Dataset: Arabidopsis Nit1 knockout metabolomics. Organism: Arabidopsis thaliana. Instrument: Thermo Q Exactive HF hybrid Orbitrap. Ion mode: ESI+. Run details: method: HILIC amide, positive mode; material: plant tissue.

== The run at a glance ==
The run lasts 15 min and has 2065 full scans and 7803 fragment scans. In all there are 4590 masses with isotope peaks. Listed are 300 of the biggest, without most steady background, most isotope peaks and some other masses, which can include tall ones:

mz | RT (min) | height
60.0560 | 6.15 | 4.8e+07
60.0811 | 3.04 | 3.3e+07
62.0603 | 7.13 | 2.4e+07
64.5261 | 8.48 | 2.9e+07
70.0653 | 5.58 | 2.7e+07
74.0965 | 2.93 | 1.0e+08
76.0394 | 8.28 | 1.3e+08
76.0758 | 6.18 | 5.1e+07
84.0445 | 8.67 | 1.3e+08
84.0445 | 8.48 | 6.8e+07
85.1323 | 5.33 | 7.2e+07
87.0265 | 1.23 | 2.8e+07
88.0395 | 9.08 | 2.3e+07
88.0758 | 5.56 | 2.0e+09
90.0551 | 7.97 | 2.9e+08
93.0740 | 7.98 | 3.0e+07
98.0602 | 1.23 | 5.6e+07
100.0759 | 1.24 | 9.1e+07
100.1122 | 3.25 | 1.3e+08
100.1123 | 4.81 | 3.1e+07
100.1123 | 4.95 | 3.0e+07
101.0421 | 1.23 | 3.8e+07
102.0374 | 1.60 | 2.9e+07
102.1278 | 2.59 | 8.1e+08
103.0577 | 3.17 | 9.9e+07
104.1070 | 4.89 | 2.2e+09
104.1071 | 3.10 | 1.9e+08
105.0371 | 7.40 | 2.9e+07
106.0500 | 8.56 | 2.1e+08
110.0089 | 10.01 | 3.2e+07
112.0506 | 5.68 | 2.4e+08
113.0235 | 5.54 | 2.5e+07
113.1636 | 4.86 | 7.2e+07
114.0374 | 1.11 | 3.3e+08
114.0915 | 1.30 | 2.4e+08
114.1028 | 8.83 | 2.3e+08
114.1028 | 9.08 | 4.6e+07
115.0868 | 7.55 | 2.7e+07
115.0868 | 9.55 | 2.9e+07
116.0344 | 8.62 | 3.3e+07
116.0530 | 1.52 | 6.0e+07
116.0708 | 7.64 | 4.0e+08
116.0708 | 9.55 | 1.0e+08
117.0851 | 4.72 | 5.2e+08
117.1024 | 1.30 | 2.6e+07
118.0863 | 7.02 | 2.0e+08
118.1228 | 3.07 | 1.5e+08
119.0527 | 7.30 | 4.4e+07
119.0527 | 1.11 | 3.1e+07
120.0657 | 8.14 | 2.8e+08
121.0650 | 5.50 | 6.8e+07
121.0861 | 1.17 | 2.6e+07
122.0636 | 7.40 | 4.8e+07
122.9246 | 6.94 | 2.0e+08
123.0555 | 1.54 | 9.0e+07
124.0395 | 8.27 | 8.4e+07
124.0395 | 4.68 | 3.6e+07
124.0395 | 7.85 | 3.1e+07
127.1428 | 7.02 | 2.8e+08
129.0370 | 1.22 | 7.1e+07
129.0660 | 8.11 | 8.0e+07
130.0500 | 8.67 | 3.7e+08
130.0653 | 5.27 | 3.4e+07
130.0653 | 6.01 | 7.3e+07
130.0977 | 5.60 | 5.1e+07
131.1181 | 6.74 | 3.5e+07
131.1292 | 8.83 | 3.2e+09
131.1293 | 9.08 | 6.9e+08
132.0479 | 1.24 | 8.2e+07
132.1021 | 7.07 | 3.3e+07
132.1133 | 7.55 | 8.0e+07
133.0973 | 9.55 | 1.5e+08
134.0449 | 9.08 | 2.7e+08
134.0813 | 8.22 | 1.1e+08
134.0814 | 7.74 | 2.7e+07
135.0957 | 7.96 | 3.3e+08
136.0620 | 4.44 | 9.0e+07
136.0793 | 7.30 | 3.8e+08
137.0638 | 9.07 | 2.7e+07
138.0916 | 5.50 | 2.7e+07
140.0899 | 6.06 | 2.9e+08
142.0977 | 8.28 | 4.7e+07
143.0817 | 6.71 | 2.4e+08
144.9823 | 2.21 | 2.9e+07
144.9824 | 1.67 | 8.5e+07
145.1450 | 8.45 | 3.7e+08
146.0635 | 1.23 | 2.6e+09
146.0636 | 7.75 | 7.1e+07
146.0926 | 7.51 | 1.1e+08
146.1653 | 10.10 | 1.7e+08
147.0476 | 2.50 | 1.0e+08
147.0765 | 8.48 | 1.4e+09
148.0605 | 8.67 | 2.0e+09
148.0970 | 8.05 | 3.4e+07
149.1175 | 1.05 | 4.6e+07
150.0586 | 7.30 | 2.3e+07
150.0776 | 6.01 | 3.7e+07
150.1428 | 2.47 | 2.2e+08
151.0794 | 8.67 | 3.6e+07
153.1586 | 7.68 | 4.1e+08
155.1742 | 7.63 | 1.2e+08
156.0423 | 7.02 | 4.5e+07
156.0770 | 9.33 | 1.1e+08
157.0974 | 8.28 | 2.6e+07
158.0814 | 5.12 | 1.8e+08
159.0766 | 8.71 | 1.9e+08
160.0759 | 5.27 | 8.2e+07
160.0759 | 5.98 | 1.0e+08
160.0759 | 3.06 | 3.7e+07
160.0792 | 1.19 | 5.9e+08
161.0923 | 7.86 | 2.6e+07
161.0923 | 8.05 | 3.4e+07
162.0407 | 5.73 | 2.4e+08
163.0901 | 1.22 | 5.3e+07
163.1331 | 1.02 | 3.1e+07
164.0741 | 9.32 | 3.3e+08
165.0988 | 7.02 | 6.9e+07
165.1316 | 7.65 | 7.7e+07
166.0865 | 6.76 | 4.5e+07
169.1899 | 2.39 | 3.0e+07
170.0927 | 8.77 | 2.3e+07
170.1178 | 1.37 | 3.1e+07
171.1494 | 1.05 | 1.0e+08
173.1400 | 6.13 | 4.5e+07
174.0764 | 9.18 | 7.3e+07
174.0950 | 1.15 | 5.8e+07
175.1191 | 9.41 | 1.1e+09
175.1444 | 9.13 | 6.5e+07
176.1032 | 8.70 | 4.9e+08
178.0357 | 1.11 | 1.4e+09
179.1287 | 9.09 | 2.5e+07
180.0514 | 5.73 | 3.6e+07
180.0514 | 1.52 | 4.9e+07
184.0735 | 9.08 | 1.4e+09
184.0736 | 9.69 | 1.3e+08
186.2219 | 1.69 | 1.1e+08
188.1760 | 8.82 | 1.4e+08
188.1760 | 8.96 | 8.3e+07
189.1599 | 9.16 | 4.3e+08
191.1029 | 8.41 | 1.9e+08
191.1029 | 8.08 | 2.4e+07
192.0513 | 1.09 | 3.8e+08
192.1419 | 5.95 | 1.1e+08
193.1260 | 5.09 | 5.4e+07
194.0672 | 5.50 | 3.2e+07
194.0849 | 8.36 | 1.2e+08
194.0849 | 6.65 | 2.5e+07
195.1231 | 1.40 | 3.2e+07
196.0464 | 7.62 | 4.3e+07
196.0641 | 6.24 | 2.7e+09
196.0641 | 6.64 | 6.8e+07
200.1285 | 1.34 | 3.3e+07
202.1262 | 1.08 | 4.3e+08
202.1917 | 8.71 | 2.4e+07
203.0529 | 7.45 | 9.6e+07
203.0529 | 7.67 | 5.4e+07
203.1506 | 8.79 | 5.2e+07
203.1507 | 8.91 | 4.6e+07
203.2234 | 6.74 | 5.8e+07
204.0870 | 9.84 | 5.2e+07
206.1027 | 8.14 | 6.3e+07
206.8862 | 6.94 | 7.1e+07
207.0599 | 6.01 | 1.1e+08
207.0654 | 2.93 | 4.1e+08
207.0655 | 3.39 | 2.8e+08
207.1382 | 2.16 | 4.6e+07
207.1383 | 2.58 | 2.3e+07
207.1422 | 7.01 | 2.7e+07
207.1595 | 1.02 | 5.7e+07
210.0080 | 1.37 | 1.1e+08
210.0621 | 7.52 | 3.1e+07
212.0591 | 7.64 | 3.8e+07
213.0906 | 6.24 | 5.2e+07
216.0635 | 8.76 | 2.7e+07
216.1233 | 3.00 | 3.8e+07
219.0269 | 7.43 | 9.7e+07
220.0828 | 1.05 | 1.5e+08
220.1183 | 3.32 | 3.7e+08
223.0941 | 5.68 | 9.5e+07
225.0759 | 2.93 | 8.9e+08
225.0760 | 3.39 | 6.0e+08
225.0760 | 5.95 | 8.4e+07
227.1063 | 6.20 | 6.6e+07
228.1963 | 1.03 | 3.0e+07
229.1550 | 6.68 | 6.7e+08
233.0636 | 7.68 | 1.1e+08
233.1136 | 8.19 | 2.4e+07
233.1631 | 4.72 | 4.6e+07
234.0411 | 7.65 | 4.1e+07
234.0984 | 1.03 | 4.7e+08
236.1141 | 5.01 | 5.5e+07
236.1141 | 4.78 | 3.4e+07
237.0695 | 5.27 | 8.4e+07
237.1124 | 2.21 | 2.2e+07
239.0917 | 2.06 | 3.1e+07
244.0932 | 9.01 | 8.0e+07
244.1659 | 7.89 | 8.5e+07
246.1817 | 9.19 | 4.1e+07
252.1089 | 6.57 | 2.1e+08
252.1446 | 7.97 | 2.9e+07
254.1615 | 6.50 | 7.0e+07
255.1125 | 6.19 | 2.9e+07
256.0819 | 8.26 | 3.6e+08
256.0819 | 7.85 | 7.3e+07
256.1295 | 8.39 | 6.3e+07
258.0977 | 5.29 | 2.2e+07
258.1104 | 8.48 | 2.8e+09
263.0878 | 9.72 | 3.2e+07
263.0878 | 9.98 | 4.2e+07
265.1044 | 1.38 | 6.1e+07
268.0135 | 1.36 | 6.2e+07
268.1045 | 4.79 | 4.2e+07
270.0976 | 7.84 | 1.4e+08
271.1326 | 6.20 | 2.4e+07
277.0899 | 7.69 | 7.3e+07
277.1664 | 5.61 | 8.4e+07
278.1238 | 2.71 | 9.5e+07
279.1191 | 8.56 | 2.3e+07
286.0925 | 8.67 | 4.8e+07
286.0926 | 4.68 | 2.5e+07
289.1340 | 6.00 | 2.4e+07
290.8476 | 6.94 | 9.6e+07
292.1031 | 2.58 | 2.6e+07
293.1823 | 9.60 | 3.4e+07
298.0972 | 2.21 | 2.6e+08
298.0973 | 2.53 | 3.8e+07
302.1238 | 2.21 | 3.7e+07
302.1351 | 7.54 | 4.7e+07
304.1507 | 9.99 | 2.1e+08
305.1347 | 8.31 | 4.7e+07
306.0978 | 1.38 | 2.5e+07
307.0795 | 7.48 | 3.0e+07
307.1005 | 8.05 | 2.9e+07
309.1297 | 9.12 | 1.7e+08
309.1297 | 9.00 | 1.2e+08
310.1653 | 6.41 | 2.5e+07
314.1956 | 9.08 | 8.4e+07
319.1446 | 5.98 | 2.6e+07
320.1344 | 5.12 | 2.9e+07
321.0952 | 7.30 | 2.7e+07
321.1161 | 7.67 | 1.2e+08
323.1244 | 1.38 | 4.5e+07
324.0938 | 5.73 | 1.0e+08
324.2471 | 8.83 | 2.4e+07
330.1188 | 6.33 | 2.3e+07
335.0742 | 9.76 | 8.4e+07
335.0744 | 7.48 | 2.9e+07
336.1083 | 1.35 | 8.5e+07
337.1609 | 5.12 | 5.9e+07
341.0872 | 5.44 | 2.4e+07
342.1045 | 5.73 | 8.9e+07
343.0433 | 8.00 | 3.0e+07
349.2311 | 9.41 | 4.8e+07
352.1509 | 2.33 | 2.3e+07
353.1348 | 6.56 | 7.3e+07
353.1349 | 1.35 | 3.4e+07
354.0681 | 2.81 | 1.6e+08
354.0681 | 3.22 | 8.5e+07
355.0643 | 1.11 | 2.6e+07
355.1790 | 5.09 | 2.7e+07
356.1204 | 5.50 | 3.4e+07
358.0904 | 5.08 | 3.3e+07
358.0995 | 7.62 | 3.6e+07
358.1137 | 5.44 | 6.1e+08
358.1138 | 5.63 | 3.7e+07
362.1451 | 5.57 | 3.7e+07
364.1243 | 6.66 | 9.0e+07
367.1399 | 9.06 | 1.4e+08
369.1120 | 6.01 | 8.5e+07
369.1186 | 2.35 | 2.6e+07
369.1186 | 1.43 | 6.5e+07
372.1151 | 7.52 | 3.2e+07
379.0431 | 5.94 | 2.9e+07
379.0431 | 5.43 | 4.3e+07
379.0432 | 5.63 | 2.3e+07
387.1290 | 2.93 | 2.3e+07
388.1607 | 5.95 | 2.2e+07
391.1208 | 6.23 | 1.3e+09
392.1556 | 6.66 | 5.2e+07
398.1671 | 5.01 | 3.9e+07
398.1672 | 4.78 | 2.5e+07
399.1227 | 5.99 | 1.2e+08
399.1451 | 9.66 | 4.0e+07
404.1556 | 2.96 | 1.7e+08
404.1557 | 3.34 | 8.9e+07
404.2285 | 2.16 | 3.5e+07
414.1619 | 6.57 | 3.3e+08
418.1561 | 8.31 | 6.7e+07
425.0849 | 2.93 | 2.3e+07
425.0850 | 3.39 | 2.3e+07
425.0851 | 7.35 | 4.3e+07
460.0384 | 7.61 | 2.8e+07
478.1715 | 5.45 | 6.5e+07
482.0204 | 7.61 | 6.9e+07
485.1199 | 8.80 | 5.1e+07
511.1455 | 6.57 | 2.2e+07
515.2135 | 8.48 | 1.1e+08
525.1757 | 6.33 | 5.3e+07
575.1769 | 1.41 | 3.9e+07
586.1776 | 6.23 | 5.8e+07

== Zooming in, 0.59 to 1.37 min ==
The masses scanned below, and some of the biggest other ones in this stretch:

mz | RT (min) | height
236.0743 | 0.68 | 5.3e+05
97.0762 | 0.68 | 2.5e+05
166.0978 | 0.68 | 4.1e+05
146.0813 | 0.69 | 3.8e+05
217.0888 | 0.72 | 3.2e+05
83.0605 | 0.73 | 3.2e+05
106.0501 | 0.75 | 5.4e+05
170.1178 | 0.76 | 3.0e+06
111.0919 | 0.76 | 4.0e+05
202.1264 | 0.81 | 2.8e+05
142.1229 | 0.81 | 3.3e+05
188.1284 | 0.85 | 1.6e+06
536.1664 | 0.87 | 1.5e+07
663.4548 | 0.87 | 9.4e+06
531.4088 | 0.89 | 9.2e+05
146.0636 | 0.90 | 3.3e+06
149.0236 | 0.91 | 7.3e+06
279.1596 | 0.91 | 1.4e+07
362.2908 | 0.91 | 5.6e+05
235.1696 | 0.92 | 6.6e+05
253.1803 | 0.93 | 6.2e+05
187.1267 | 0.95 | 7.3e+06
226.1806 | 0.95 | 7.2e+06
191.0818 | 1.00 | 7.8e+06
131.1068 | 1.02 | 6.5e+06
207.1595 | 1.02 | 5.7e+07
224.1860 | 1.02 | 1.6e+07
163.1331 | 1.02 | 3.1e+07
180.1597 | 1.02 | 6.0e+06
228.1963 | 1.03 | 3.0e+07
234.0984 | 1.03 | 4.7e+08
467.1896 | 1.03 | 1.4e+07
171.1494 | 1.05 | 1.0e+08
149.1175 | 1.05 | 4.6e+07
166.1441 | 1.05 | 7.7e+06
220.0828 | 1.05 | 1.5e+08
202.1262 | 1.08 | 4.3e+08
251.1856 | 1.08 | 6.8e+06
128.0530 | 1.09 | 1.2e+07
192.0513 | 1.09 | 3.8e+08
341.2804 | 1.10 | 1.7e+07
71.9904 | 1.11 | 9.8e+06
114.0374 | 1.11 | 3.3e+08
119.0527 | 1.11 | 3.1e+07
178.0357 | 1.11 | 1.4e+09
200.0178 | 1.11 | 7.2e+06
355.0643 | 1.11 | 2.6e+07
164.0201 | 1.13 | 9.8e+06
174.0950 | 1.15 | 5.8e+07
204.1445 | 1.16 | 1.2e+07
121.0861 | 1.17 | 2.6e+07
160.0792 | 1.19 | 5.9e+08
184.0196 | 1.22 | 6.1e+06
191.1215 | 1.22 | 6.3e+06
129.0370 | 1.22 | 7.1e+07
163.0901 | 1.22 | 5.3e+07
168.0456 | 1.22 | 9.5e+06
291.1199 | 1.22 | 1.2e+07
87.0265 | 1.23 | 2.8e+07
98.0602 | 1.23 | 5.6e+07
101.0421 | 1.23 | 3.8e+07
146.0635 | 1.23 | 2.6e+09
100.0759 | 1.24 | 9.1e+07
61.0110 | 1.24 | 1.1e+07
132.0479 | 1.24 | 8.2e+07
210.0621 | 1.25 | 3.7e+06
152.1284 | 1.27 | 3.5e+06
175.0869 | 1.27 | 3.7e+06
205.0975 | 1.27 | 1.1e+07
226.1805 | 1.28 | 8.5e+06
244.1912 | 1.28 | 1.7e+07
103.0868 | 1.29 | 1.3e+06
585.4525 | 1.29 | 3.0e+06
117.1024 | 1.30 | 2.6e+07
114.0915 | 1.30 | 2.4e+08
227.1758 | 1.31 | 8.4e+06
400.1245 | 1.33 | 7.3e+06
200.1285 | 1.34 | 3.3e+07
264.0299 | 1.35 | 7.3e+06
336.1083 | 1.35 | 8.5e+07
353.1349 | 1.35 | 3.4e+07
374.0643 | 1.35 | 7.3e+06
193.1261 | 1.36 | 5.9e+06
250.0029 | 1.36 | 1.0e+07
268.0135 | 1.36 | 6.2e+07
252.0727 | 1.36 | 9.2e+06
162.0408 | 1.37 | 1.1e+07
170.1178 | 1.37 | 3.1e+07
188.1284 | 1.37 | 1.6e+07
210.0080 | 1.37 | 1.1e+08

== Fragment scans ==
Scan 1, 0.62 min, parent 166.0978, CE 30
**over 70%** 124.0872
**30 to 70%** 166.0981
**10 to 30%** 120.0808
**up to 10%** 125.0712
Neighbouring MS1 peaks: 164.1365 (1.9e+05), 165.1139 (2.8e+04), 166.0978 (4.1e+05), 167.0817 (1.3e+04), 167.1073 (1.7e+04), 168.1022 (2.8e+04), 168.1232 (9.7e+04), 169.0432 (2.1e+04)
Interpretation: Likely formula C8H11N3O ([M+H]+, ion C8H12N3O+). (p = 0.86).
Peak formulas, by exact mass: 166.0981 C8H12N3O+ (precursor) | 125.0712 C6H9N2O+ (C2H3N lost) | 124.0872 C6H10N3+ (C2H2O lost)

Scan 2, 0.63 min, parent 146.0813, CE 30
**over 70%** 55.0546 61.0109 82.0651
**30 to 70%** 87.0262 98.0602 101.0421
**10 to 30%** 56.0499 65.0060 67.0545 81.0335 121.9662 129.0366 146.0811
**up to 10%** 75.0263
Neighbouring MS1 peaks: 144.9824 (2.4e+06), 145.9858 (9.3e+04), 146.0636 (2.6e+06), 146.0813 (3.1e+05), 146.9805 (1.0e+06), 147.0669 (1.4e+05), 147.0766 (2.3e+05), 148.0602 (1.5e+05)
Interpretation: Tentatively N-Isobutyrylglycine, CC(C)C(=O)NCC(=O)O or a related isomer (C6H11NO3, [M+H]+). (p = 0.66) The spectrum may be mixed.
Peak formulas, by exact mass: 146.0811 C6H12NO3+ (precursor) | 98.0602 C5H8NO+ (CH4O2 lost) | 82.0651 C5H8N+ (CH2O2 + H2O lost) | 81.0335 C5H5O+ | 67.0545 C5H7+ (CH5NO3 lost) | 56.0499 C3H6N+ (C3H6O3 lost) | 55.0546 C4H7+ (C2H5NO3 lost)
Chance of each structure for C6H11NO3 [M+H]+: N-Isobutyrylglycine, CC(C)C(=O)NCC(=O)O: 21% | O=C(O)C1CCC(O)CN1: 4% | none of these: 75%

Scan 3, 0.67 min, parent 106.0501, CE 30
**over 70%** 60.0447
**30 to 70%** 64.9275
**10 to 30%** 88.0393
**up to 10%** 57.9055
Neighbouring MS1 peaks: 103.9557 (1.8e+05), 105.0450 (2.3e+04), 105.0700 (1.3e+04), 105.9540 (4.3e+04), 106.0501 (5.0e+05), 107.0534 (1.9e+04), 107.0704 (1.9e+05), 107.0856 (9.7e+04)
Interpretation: Likely formula C3H7NO3 ([M+H]+, ion C3H8NO3+). (p = 0.97).
Peak formulas, by exact mass: 88.0393 C3H6NO2+ (H2O lost) | 60.0447 C2H6NO+ (CH2O2 lost)
Chance of each structure for C3H7NO3 [M+H]+: SERINE, NC(CO)C(=O)O: 41% | none of these: 59%

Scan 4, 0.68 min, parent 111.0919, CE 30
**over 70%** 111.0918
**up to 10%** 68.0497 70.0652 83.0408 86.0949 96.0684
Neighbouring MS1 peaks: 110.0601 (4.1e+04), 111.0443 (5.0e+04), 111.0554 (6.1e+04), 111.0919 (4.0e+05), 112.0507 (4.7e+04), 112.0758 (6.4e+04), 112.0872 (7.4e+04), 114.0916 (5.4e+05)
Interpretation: Ion formula C6H11N2+; adduct and structure open. (p = 1.00).
Peak formulas, by exact mass: 111.0918 C6H11N2+ (precursor) | 70.0652 C4H8N+ (C2H3N lost) | 68.0497 C4H6N+ (C2H5N lost)

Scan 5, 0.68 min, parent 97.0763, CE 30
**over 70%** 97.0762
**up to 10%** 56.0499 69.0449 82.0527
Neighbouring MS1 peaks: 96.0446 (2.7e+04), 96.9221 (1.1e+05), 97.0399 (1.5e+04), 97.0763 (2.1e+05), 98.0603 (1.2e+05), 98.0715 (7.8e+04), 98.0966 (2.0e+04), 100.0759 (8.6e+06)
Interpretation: Ion formula C5H9N2+; adduct and structure open. (p = 1.00).
Peak formulas, by exact mass: 97.0762 C5H9N2+ (precursor) | 69.0449 C3H5N2+ (C2H4 lost) | 56.0499 C3H6N+ (C2H3N lost)
Chance of each structure: 2-ethyl-1H-imidazole, CCc1ncc[nH]1 as [M+H]+: 25% | 1,3-dimethylimidazolium, Cn1cc[n+](C)c1 as [M]+: 6% | none of these: 69%

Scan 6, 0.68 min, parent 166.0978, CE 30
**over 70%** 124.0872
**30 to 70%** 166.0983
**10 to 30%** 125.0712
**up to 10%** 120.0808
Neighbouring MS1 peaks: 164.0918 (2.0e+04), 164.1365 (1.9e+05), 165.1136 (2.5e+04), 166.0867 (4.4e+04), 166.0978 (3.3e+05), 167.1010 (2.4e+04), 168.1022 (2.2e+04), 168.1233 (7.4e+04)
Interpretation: Likely formula C8H11N3O ([M+H]+, ion C8H12N3O+). (p = 0.86).
Peak formulas, by exact mass: 166.0983 C8H12N3O+ (precursor) | 125.0712 C6H9N2O+ (C2H3N lost) | 124.0872 C6H10N3+ (C2H2O lost)

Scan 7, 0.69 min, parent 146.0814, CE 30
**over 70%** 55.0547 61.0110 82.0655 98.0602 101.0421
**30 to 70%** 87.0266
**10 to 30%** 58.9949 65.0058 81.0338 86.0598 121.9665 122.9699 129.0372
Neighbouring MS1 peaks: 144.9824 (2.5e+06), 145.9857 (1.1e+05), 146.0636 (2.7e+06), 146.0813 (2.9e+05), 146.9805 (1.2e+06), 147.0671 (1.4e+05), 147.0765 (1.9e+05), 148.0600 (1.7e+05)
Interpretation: Tentatively N-Isobutyrylglycine, CC(C)C(=O)NCC(=O)O or a related isomer (C6H11NO3, [M+H]+). The spectrum may be mixed.

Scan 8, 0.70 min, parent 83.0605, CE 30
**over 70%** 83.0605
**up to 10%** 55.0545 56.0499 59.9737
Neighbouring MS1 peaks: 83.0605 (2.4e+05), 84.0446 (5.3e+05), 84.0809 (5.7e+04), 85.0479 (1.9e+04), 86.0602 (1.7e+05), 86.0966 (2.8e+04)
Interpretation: Likely formula C4H6N2 ([M+H]+, ion C4H7N2+). (p = 0.95).
Peak formulas, by exact mass: 83.0605 C4H7N2+ (precursor) | 56.0499 C3H6N+ (HCN lost)
Chance of each structure for C4H6N2 [M+H]+: Fomepizole, Cc1cn[nH]c1: 34% | 1-Methylimidazole, Cn1ccnc1: 5% | 2-Methylimidazole, Cc1ncc[nH]1: 5% | none of these: 56%

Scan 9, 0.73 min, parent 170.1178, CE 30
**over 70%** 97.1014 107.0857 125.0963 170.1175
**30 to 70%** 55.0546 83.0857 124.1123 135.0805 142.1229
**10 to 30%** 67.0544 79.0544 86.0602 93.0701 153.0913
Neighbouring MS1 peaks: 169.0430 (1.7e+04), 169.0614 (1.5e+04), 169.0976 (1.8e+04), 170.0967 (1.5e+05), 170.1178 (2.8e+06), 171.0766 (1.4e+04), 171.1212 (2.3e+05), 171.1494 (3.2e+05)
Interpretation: Ion formula C9H16NO2+; adduct and structure open. (p = 1.00).
Peak formulas, by exact mass: 170.1175 C9H16NO2+ (precursor) | 153.0913 C9H13O2+ (NH3 lost) | 142.1229 C8H16NO+ (CO lost) | 135.0805 C9H11O+ (H2O + NH3 lost) | 125.0963 C8H13O+ (CH3NO lost) | 124.1123 C8H14N+ (CH2O2 lost) | 107.0857 C8H11+ (CH5NO2 lost) | 97.1014 C7H13+ (C2H3NO2 lost) | 93.0701 C7H9+ (C2H7NO2 lost) | 86.0602 C4H8NO+ (C5H8O lost) | 83.0857 C6H11+ (C3H5NO2 lost) | 79.0544 C6H7+ (C3H9NO2 lost) | 67.0544 C5H7+ | 55.0546 C4H7+

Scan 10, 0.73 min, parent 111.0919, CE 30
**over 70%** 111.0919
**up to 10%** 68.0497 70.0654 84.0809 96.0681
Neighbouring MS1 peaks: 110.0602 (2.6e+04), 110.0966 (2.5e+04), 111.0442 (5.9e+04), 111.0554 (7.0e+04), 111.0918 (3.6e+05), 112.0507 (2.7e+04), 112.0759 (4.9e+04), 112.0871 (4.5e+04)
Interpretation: Ion formula C6H11N2+; adduct and structure open. (p = 1.00).
Peak formulas, by exact mass: 111.0919 C6H11N2+ (precursor) | 84.0809 C5H10N+ (HCN lost) | 70.0654 C4H8N+ (C2H3N lost) | 68.0497 C4H6N+ (C2H5N lost)

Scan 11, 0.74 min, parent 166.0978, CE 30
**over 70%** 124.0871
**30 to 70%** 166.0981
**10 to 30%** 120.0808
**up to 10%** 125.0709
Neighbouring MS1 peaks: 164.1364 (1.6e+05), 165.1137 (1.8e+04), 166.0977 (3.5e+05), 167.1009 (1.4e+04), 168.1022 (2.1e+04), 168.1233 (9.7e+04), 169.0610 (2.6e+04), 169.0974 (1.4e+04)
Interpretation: Likely formula C8H11N3O ([M+H]+, ion C8H12N3O+). (p = 0.86).
Peak formulas, by exact mass: 166.0981 C8H12N3O+ (precursor) | 125.0709 C6H9N2O+ (C2H3N lost) | 124.0871 C6H10N3+ (C2H2O lost)

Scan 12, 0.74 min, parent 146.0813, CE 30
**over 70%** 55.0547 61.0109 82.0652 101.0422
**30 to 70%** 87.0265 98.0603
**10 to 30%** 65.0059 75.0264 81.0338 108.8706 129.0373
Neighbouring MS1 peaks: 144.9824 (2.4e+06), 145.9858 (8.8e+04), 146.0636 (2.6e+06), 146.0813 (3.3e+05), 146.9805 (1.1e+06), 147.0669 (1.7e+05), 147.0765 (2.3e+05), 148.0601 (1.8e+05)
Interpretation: Tentatively N-Isobutyrylglycine, CC(C)C(=O)NCC(=O)O or a related isomer (C6H11NO3, [M+H]+). The spectrum may be mixed.

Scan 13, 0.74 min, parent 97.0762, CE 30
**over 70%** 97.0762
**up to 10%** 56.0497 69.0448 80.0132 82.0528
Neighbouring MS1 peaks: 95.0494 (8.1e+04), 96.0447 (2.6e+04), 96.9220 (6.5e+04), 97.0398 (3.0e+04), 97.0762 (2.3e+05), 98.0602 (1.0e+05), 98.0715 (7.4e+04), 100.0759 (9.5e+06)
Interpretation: Ion formula C5H9N2+; adduct and structure open. (p = 1.00).
Peak formulas, by exact mass: 97.0762 C5H9N2+ (precursor) | 69.0448 C3H5N2+ (C2H4 lost) | 56.0497 C3H6N+ (C2H3N lost)

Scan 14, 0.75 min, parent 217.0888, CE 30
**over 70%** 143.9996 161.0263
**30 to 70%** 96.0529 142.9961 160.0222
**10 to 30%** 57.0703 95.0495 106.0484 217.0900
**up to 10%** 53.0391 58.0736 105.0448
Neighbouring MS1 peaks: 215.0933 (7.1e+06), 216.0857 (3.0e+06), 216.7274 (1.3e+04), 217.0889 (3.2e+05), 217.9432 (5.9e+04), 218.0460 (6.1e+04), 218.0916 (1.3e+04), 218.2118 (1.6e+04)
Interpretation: Reads as magnesium adduct ion (MgC4H16N3O4Na+). (p = 0.55)

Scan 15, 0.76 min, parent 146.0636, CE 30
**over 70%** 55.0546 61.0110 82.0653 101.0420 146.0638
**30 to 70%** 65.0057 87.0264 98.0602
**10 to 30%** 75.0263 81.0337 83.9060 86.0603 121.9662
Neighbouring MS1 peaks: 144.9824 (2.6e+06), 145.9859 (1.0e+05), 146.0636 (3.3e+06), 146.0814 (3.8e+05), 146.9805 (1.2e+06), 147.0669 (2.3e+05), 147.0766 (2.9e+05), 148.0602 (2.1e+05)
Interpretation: Ion formula C6H12NOS+; adduct and structure open. (p = 1.00).
Peak formulas, by exact mass: 146.0638 C6H12NOS+ (precursor) | 101.0420 C5H9S+ (CH3NO lost) | 98.0602 C5H8NO+ (CH4S lost) | 87.0264 C4H7S+ (C2H5NO lost) | 86.0603 C4H8NO+ (C2H4S lost) | 82.0653 C5H8N+ (CH4OS lost) | 81.0337 C5H5O+ | 75.0263 C3H7S+ (C3H5NO lost) | 65.0057 CH5OS+ (C5H7N lost) | 61.0110 C2H5S+ (C4H7NO lost) | 55.0546 C4H7+ (C2H5NOS lost)

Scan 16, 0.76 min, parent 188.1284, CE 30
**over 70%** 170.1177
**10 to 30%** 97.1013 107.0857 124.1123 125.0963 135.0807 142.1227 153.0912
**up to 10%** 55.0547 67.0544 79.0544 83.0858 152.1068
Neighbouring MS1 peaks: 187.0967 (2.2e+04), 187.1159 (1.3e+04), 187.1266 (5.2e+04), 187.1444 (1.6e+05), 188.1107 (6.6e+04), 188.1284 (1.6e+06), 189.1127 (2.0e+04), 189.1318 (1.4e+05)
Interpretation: Likely formula C9H17NO3 ([M+H]+, ion C9H18NO3+). (p = 0.98).
Peak formulas, by exact mass: 170.1177 C9H16NO2+ (H2O lost) | 153.0912 C9H13O2+ (H2O + NH3 lost) | 152.1068 C9H14NO+ (2 H2O lost) | 142.1227 C8H16NO+ (CH2O2 lost) | 135.0807 C9H11O+ (2 H2O + NH3 lost) | 125.0963 C8H13O+ (CH5NO2 lost) | 124.1123 C8H14N+ (CH2O2 + H2O lost) | 107.0857 C8H11+ | 97.1013 C7H13+ (C2H5NO3 lost) | 83.0858 C6H11+ | 79.0544 C6H7+
Chance of each structure for C9H17NO3 [M+H]+: 9-amino-9-oxononanoic acid, NC(=O)CCCCCCCC(=O)O: 35% | 8-amino-7-oxononanoic acid, CC(N)C(=O)CCCCCC(=O)O: 7% | 8-amino-2-methyl-8-oxooctanoic acid, CC(CCCCCC(N)=O)C(=O)O: 5% | none of these: 53%

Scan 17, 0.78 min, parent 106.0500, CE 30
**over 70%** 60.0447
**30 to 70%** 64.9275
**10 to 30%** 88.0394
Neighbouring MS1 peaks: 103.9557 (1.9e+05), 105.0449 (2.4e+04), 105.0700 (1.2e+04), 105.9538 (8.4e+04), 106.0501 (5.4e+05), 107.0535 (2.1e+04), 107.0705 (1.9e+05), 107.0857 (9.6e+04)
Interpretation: Likely formula C3H7NO3 ([M+H]+, ion C3H8NO3+). (p = 0.98). Class: Carboxylic acids and derivatives.
Peak formulas, by exact mass: 88.0394 C3H6NO2+ (H2O lost) | 60.0447 C2H6NO+ (CH2O2 lost)
Chance of each structure for C3H7NO3 [M+H]+: SERINE, NC(CO)C(=O)O: 41% | none of these: 59%

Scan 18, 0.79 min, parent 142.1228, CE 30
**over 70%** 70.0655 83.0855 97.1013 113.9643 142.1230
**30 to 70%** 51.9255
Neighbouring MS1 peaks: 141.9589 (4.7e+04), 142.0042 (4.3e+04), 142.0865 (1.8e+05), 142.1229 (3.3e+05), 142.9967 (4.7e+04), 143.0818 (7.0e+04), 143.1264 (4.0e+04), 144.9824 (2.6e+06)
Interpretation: Ion formula C8H16NO+; adduct and structure open. (p = 0.96).
Peak formulas, by exact mass: 142.1230 C8H16NO+ (precursor) | 97.1013 C7H13+ (CH3NO lost) | 83.0855 C6H11+ (C2H5NO lost) | 70.0655 C4H8N+ (C4H8O lost)
Chance of each structure for C8H15NO [M+H]+: 2,2,3,3-tetramethylcyclopropane-1-carboxamide, CC1(C)C(C(N)=O)C1(C)C: 10% | 3,4,4-trimethylpent-2-enamide, CC(=CC(N)=O)C(C)(C)C: 4% | none of these: 86%

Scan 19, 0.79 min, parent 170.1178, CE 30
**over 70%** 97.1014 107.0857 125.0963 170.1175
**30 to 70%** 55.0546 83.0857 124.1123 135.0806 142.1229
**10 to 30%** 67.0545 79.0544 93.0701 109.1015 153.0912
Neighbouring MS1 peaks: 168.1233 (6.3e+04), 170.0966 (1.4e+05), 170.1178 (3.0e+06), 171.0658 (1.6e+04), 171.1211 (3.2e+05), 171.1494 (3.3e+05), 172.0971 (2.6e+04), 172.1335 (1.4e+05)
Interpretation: Ion formula C9H16NO2+; adduct and structure open. (p = 1.00).
Peak formulas, by exact mass: 170.1175 C9H16NO2+ (precursor) | 153.0912 C9H13O2+ (NH3 lost) | 142.1229 C8H16NO+ (CO lost) | 135.0806 C9H11O+ (H2O + NH3 lost) | 125.0963 C8H13O+ (CH3NO lost) | 124.1123 C8H14N+ (CH2O2 lost) | 109.1015 C8H13+ (CH3NO2 lost) | 107.0857 C8H11+ (CH5NO2 lost) | 97.1014 C7H13+ (C2H3NO2 lost) | 93.0701 C7H9+ (C2H7NO2 lost) | 83.0857 C6H11+ (C3H5NO2 lost) | 79.0544 C6H7+ (C3H9NO2 lost) | 67.0545 C5H7+ | 55.0546 C4H7+

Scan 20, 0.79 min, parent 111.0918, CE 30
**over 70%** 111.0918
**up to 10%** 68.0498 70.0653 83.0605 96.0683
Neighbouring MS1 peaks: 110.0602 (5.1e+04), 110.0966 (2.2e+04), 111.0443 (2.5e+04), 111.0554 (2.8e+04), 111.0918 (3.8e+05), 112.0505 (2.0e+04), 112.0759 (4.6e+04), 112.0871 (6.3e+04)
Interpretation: Ion formula C6H11N2+; adduct and structure open. (p = 0.99).
Peak formulas, by exact mass: 111.0918 C6H11N2+ (precursor) | 83.0605 C4H7N2+ (C2H4 lost) | 70.0653 C4H8N+ (C2H3N lost) | 68.0498 C4H6N+ (C2H5N lost)

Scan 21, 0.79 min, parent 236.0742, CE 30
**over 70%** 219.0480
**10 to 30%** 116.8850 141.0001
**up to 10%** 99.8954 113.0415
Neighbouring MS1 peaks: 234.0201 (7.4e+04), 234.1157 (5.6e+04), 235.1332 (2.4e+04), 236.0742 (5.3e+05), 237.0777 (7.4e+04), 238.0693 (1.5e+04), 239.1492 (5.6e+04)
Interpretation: Ion formula C12H14NO2S+; adduct and structure open. (p = 0.98).
Peak formulas, by exact mass: 219.0480 C12H11O2S+ (NH3 lost) | 141.0001 C6H5O2S+ (C6H9N lost) | 113.0415 C6H9S+

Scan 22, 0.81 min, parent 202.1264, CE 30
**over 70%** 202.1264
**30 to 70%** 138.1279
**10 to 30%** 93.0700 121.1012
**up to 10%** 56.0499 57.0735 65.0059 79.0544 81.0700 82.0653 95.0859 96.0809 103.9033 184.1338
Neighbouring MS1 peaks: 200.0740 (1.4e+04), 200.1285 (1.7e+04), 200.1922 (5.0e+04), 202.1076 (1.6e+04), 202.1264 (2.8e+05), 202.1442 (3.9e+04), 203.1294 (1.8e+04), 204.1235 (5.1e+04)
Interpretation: [M+H]+ of C10H19NOS: 9-methanesulfinylnonanenitrile, C[S+]([O-])CCCCCCCCC#N, or an isomer much like it. (p = 0.91).
Peak formulas, by exact mass: 202.1264 C10H20NOS+ (precursor) | 138.1279 C9H16N+ (CH4OS lost) | 121.1012 C9H13+ | 96.0809 C6H10N+ | 95.0859 C7H11+ | 93.0700 C7H9+ | 82.0653 C5H8N+ | 81.0700 C6H9+ | 79.0544 C6H7+ | 65.0059 CH5OS+ | 56.0499 C3H6N+
Chance of each structure for C10H19NOS [M+H]+: 9-methanesulfinylnonanenitrile, C[S+]([O-])CCCCCCCCC#N: 46% | none of these: 54%

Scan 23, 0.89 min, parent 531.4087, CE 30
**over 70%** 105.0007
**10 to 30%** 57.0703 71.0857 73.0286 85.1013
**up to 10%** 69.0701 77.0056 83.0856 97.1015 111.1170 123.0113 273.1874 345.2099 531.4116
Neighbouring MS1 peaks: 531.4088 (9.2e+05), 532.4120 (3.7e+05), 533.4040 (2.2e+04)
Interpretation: Level 3: C30H58O5S | [M+H]+ | CCCCCCCCCCCCOC(=O)CCSCCC(=O)OCCCCCCC(O)CCCCC or isomer Chain, branch and double-bond positions are not determined.
Peak formulas, by exact mass: 531.4116 C30H59O5S+ (precursor) | 345.2099 C18H33O4S+ | 123.0113 C3H7O3S+ | 111.1170 C8H15+ | 105.0007 C3H5O2S+ | 97.1015 C7H13+ | 85.1013 C6H13+ | 83.0856 C6H11+ | 77.0056 C2H5OS+ | 73.0286 C3H5O2+ | 71.0857 C5H11+

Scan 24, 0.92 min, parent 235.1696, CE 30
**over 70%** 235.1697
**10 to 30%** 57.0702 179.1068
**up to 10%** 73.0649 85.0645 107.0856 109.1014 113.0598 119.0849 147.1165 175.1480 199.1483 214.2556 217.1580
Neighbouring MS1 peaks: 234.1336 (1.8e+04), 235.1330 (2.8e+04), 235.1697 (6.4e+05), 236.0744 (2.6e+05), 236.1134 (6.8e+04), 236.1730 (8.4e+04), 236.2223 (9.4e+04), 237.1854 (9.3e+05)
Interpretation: Ion formula C15H23O2+; adduct and structure open. (p = 0.99).
Peak formulas, by exact mass: 235.1697 C15H23O2+ (precursor) | 217.1580 C15H21O+ (H2O lost) | 199.1483 C15H19+ (2 H2O lost) | 179.1068 C11H15O2+ (C4H8 lost) | 175.1480 C13H19+ (C2H4O2 lost) | 147.1165 C11H15+ (C4H8O2 lost) | 119.0849 C9H11+ | 113.0598 C6H9O2+ | 109.1014 C8H13+ | 107.0856 C8H11+ | 85.0645 C5H9O+ | 73.0649 C4H9O+ | 57.0702 C4H9+

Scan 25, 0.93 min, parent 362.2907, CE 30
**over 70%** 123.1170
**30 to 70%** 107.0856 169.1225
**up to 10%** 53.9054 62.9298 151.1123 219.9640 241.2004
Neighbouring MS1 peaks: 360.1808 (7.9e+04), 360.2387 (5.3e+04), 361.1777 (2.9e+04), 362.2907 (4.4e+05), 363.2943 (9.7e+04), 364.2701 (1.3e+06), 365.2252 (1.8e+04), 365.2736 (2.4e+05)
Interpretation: Ion formula C19H40NO5+; adduct and structure open. (p = 0.99).
Peak formulas, by exact mass: 169.1225 C10H17O2+ | 151.1123 C10H15O+ | 123.1170 C9H15+ | 107.0856 C8H11+

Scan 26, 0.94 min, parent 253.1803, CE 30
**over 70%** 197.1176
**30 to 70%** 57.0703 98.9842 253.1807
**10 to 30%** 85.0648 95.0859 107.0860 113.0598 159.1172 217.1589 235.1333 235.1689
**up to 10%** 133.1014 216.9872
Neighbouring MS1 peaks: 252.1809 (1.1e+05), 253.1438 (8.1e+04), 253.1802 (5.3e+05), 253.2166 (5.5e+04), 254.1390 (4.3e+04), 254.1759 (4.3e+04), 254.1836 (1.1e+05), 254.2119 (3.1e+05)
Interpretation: Likely formula C15H24O3 ([M+H]+, ion C15H25O3+). (p = 0.87).
Peak formulas, by exact mass: 253.1807 C15H25O3+ (precursor) | 235.1689 C15H23O2+ (H2O lost) | 217.1589 C15H21O+ (2 H2O lost) | 197.1176 C11H17O3+ (C4H8 lost) | 159.1172 C12H15+ | 133.1014 C10H13+ | 113.0598 C6H9O2+ | 107.0860 C8H11+ | 95.0859 C7H11+ | 85.0648 C5H9O+ | 57.0703 C4H9+

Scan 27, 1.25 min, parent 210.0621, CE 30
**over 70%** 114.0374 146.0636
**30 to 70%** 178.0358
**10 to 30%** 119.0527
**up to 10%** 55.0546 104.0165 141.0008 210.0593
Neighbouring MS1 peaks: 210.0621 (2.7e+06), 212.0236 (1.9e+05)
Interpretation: Likely formula C7H15NO2S2 ([M+H]+, ion C7H16NO2S2+). (p = 0.95).
Peak formulas, by exact mass: 178.0358 C6H12NOS2+ (CH4O lost) | 146.0636 C6H12NOS+ (CH4OS lost) | 119.0527 C5H11OS+ (C2H5NOS lost) | 114.0374 C5H8NS+ | 55.0546 C4H7+

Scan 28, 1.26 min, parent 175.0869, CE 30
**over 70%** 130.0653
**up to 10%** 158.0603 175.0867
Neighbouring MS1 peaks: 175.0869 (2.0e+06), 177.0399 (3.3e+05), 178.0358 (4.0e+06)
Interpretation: Likely formula C10H10N2O ([M+H]+, ion C10H11N2O+). (p = 0.99).
Peak formulas, by exact mass: 175.0867 C10H11N2O+ (precursor) | 158.0603 C10H8NO+ (NH3 lost) | 130.0653 C9H8N+ (CH3NO lost)

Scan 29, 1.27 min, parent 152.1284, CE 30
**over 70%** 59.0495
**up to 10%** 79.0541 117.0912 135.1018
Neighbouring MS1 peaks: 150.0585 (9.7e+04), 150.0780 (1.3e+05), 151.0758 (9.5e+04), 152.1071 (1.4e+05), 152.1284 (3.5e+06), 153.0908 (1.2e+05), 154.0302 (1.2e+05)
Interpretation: Likely formula C6H14O3 ([M+NH4]+, ion C6H18NO3+). (p = 0.92). Class: Organooxygen compounds.
Peak formulas, by exact mass: 117.0912 C6H13O2+ (H2O + NH3 lost) | 59.0495 C3H7O+
Chance of each structure for C6H14O3 [M+NH4]+: poly(propylene glycol) macromolecule, CC(O)COC(C)CO: 12% | 1,1'-oxydi-2-propanol, CC(O)COCC(C)O: 12% | 3-(3-hydroxypropoxy)propan-1-ol, OCCCOCCCO: 4% | none of these: 72%

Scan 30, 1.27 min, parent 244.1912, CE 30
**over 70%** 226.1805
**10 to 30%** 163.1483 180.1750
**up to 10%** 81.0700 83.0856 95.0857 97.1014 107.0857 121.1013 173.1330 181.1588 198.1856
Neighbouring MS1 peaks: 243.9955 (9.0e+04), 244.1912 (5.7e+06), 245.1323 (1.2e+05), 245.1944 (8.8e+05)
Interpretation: Likely formula C13H25NO3 ([M+H]+, ion C13H26NO3+). (p = 0.99). Class: Fatty Acyls.
Peak formulas, by exact mass: 226.1805 C13H24NO2+ (H2O lost) | 198.1856 C12H24NO+ (CH2O2 lost) | 181.1588 C12H21O+ (CH5NO2 lost) | 180.1750 C12H22N+ (CH2O2 + H2O lost) | 163.1483 C12H19+ | 95.0857 C7H11+ | 83.0856 C6H11+ | 81.0700 C6H9+
Chance of each structure for C13H25NO3 [M+H]+: 13-amino-13-oxotridecanoic acid, NC(=O)CCCCCCCCCCCC(=O)O (in silico): 21% | none of these: 79%

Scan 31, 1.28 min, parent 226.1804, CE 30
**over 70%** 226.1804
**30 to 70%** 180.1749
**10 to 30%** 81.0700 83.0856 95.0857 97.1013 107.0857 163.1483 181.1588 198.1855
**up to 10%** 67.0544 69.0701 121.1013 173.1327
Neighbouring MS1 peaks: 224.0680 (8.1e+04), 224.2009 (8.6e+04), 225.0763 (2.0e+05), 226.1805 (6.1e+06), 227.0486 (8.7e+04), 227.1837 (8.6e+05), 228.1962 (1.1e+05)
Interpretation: Appears at about the same time as scan 30, and together they fit one molecule, C13H25NO3, as [M+H]+ there and [M+H-H2O]+ here. The ion is then C13H24NO2+.
Peak formulas, by exact mass: 226.1804 C13H24NO2+ (precursor) | 181.1588 C12H21O+ (CH3NO lost) | 180.1749 C12H22N+ (CH2O2 lost) | 163.1483 C12H19+ (CH5NO2 lost) | 121.1013 C9H13+ | 107.0857 C8H11+ | 97.1013 C7H13+ | 95.0857 C7H11+ | 83.0856 C6H11+ | 81.0700 C6H9+ | 69.0701 C5H9+ | 67.0544 C5H7+

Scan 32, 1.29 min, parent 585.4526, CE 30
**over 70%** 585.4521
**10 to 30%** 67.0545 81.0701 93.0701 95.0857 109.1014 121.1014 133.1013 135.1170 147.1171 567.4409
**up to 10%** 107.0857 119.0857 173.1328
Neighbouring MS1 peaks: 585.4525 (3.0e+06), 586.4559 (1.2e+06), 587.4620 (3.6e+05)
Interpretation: Ion formula C37H61O5+; adduct and structure open. (p = 0.97).
Peak formulas, by exact mass: 585.4521 C37H61O5+ (precursor) | 567.4409 C37H59O4+ (H2O lost) | 173.1328 C13H17+ | 147.1171 C11H15+ | 135.1170 C10H15+ | 133.1013 C10H13+ | 121.1014 C9H13+ | 119.0857 C9H11+ | 109.1014 C8H13+ | 107.0857 C8H11+ | 95.0857 C7H11+ | 93.0701 C7H9+ | 81.0701 C6H9+ | 67.0545 C5H7+

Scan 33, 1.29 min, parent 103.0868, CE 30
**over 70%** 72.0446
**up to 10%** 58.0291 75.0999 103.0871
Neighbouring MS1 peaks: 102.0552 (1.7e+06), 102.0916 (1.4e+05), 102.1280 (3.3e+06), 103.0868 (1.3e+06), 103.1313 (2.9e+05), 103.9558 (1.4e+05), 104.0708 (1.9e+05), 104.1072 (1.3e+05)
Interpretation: Likely formula C4H10N2O ([M+H]+, ion C4H11N2O+). (p = 0.99).
Peak formulas, by exact mass: 103.0871 C4H11N2O+ (precursor) | 72.0446 C3H6NO+ (CH5N lost) | 58.0291 C2H4NO+ (C2H7N lost)
Chance of each structure for C4H10N2O [M+H]+: Trimethylurea, CNC(=O)N(C)C: 22% | none of these: 78%

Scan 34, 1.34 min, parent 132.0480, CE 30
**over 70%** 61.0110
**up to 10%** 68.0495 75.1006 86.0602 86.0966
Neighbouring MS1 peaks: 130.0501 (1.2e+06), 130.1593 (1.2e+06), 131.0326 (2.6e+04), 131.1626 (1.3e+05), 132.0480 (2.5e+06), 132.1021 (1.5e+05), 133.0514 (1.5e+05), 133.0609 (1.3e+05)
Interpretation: Ion formula C5H10NOS+; adduct and structure open. (p = 1.00).
Peak formulas, by exact mass: 86.0602 C4H8NO+ (CH2S lost) | 68.0495 C4H6N+ (CH4OS lost) | 61.0110 C2H5S+ (C3H5NO lost)

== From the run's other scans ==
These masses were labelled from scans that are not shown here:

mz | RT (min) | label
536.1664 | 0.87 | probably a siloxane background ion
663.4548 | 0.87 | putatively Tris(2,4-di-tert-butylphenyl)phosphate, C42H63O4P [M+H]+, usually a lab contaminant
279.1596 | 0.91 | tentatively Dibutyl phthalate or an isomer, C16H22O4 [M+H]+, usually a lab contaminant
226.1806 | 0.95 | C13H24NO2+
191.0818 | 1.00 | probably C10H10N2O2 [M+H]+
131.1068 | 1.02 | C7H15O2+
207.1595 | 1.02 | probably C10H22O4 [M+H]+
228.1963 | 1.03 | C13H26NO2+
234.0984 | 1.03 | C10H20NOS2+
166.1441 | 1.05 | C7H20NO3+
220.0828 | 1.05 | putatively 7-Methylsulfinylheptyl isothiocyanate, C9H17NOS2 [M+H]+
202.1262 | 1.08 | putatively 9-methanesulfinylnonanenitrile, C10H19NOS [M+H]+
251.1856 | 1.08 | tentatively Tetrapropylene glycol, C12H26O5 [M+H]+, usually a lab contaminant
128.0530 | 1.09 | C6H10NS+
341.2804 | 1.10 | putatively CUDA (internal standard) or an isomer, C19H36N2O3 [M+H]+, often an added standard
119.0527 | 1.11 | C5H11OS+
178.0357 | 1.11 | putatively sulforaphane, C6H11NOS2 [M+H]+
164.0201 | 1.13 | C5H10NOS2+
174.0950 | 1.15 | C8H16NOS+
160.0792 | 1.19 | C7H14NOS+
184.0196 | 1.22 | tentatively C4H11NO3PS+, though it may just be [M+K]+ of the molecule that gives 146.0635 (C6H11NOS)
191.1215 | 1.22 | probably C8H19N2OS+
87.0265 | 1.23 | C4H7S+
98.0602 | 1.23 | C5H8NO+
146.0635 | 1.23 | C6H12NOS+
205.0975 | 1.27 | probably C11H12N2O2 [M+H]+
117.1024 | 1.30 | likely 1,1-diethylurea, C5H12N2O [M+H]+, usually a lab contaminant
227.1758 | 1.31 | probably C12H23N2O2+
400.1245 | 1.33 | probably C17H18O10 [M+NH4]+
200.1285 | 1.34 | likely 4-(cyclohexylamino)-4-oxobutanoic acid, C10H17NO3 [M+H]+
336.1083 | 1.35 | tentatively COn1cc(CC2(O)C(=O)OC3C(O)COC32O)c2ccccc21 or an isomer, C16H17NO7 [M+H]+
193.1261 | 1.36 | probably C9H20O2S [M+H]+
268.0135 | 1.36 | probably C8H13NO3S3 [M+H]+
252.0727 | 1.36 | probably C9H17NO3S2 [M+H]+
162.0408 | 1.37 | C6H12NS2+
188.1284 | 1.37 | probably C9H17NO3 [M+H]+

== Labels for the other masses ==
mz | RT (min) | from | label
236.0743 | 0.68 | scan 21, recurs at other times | C12H14NO2S+ (perhaps background, or a peak's tail)
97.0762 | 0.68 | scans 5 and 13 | C5H9N2+
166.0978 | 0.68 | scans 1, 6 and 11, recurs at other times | probably C8H11N3O [M+H]+ (perhaps background, or a peak's tail)
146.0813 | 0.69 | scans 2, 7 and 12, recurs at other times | tentatively N-Isobutyrylglycine or an isomer, C6H11NO3 [M+H]+ (the spectrum may be mixed) (perhaps background, or a peak's tail)
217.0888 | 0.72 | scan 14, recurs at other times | probably a magnesium adduct ion (perhaps background, or a peak's tail)
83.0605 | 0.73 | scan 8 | probably C4H6N2 [M+H]+
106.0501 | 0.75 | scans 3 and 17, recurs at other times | probably C3H7NO3 [M+H]+ (perhaps background, or a peak's tail)
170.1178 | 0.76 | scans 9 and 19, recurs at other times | C9H16NO2+ (perhaps background, or a peak's tail)
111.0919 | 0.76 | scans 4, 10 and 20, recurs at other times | C6H11N2+ (perhaps background, or a peak's tail)
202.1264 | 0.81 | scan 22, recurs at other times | 9-methanesulfinylnonanenitrile or an isomer, C10H19NOS [M+H]+ (perhaps background, or a peak's tail)
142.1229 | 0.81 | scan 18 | C8H16NO+
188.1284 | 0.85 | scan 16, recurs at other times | probably C9H17NO3 [M+H]+ (perhaps background, or a peak's tail)
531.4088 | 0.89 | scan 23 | tentatively CCCCCCCCCCCCOC(=O)CCSCCC(=O)OCCCCCCC(O)CCCCC or an isomer, C30H58O5S [M+H]+, usually a lab contaminant
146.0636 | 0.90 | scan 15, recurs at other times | C6H12NOS+ (perhaps background, or a peak's tail)
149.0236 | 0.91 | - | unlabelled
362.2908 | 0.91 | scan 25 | C19H40NO5+
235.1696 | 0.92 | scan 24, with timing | probably [M+H-H2O]+ of the molecule that gives 253.1803 (C15H24O3)
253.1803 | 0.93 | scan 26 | probably C15H24O3 [M+H]+
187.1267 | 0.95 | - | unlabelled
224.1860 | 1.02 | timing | probably [M+NH4]+ of the molecule that gives 207.1595 (C10H22O4)
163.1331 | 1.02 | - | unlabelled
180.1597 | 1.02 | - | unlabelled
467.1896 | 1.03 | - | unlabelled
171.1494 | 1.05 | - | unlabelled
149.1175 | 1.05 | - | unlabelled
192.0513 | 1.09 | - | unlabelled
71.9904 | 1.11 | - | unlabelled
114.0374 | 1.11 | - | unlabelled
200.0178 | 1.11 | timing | probably [M+Na]+ of the molecule that gives 178.0357 (putatively sulforaphane)
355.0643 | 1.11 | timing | probably [2M+H]+ of the molecule that gives 178.0357 (putatively sulforaphane)
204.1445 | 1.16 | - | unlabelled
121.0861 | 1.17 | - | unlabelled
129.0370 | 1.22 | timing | probably [M+H-NH3]+ of the molecule that gives 146.0635 (C6H11NOS)
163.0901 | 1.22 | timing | probably [M+NH4]+ of the molecule that gives 146.0635 (C6H11NOS)
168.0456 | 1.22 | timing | probably [M+Na]+ of the molecule that gives 146.0635 (C6H11NOS)
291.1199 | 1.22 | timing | probably [2M+H]+ of the molecule that gives 146.0635 (C6H11NOS)
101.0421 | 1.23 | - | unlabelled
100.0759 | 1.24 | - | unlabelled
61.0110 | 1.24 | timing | probably an in-source fragment of the molecule that gives 132.0479 (C5H10NOS+)
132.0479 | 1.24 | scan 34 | C5H10NOS+
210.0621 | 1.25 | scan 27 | probably C7H15NO2S2 [M+H]+
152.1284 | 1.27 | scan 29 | probably C6H14O3 [M+NH4]+
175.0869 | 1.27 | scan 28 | probably C10H10N2O [M+H]+
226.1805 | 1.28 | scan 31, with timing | probably [M+H-H2O]+ of the molecule that gives 244.1912 (C13H25NO3)
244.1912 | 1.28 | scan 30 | probably C13H25NO3 [M+H]+
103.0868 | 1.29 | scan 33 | probably C4H10N2O [M+H]+
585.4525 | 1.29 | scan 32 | C37H61O5+
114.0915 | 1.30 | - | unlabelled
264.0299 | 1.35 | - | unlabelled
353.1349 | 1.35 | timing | probably [M+NH4]+ of the molecule that gives 336.1083 (tentatively COn1cc(CC2(O)C(=O)OC3C(O)COC32O)c2ccccc21 or an isomer)
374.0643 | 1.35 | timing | probably [M+K]+ of the molecule that gives 336.1083 (tentatively COn1cc(CC2(O)C(=O)OC3C(O)COC32O)c2ccccc21 or an isomer)
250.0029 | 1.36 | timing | probably [M+H-H2O]+ of the molecule that gives 268.0135 (C8H13NO3S3)
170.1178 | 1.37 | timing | probably [M+H-H2O]+ of the molecule that gives 188.1284 (C9H17NO3)
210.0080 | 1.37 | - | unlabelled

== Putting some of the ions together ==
- At 0.93 min, 2 masses probably come from one molecule, C15H24O3: 253.1803 [M+H]+ and 235.1696 [M+H-H2O]+.
- At 1.02 min, 2 masses probably come from one molecule, C10H22O4: 207.1595 [M+H]+ and 224.1860 [M+NH4]+.
- At 1.11 min, 3 masses probably come from one molecule, putatively sulforaphane (C6H11NOS2): 178.0357 [M+H]+, 200.0178 [M+Na]+ and 355.0643 [2M+H]+.
- At 1.23 min, 5 masses probably come from one molecule, C6H11NOS: 146.0635 [M+H]+, 168.0456 [M+Na]+, 163.0901 [M+NH4]+, 291.1199 [2M+H]+ and 129.0370 [M+H-NH3]+.
- At 1.28 min, 2 masses probably come from one molecule, C13H25NO3: 244.1912 [M+H]+ and 226.1805 [M+H-H2O]+.
- At 1.35 min, 3 masses probably come from one molecule, tentatively COn1cc(CC2(O)C(=O)OC3C(O)COC32O)c2ccccc21 or an isomer (C16H17NO7): 336.1083 [M+H]+, 353.1349 [M+NH4]+ and 374.0643 [M+K]+.
- At 1.36 min, 2 masses probably come from one molecule, C8H13NO3S3: 268.0135 [M+H]+ and 250.0029 [M+H-H2O]+.
- At 1.37 min, 2 masses probably come from one molecule, C9H17NO3: 188.1284 [M+H]+ and 170.1178 [M+H-H2O]+.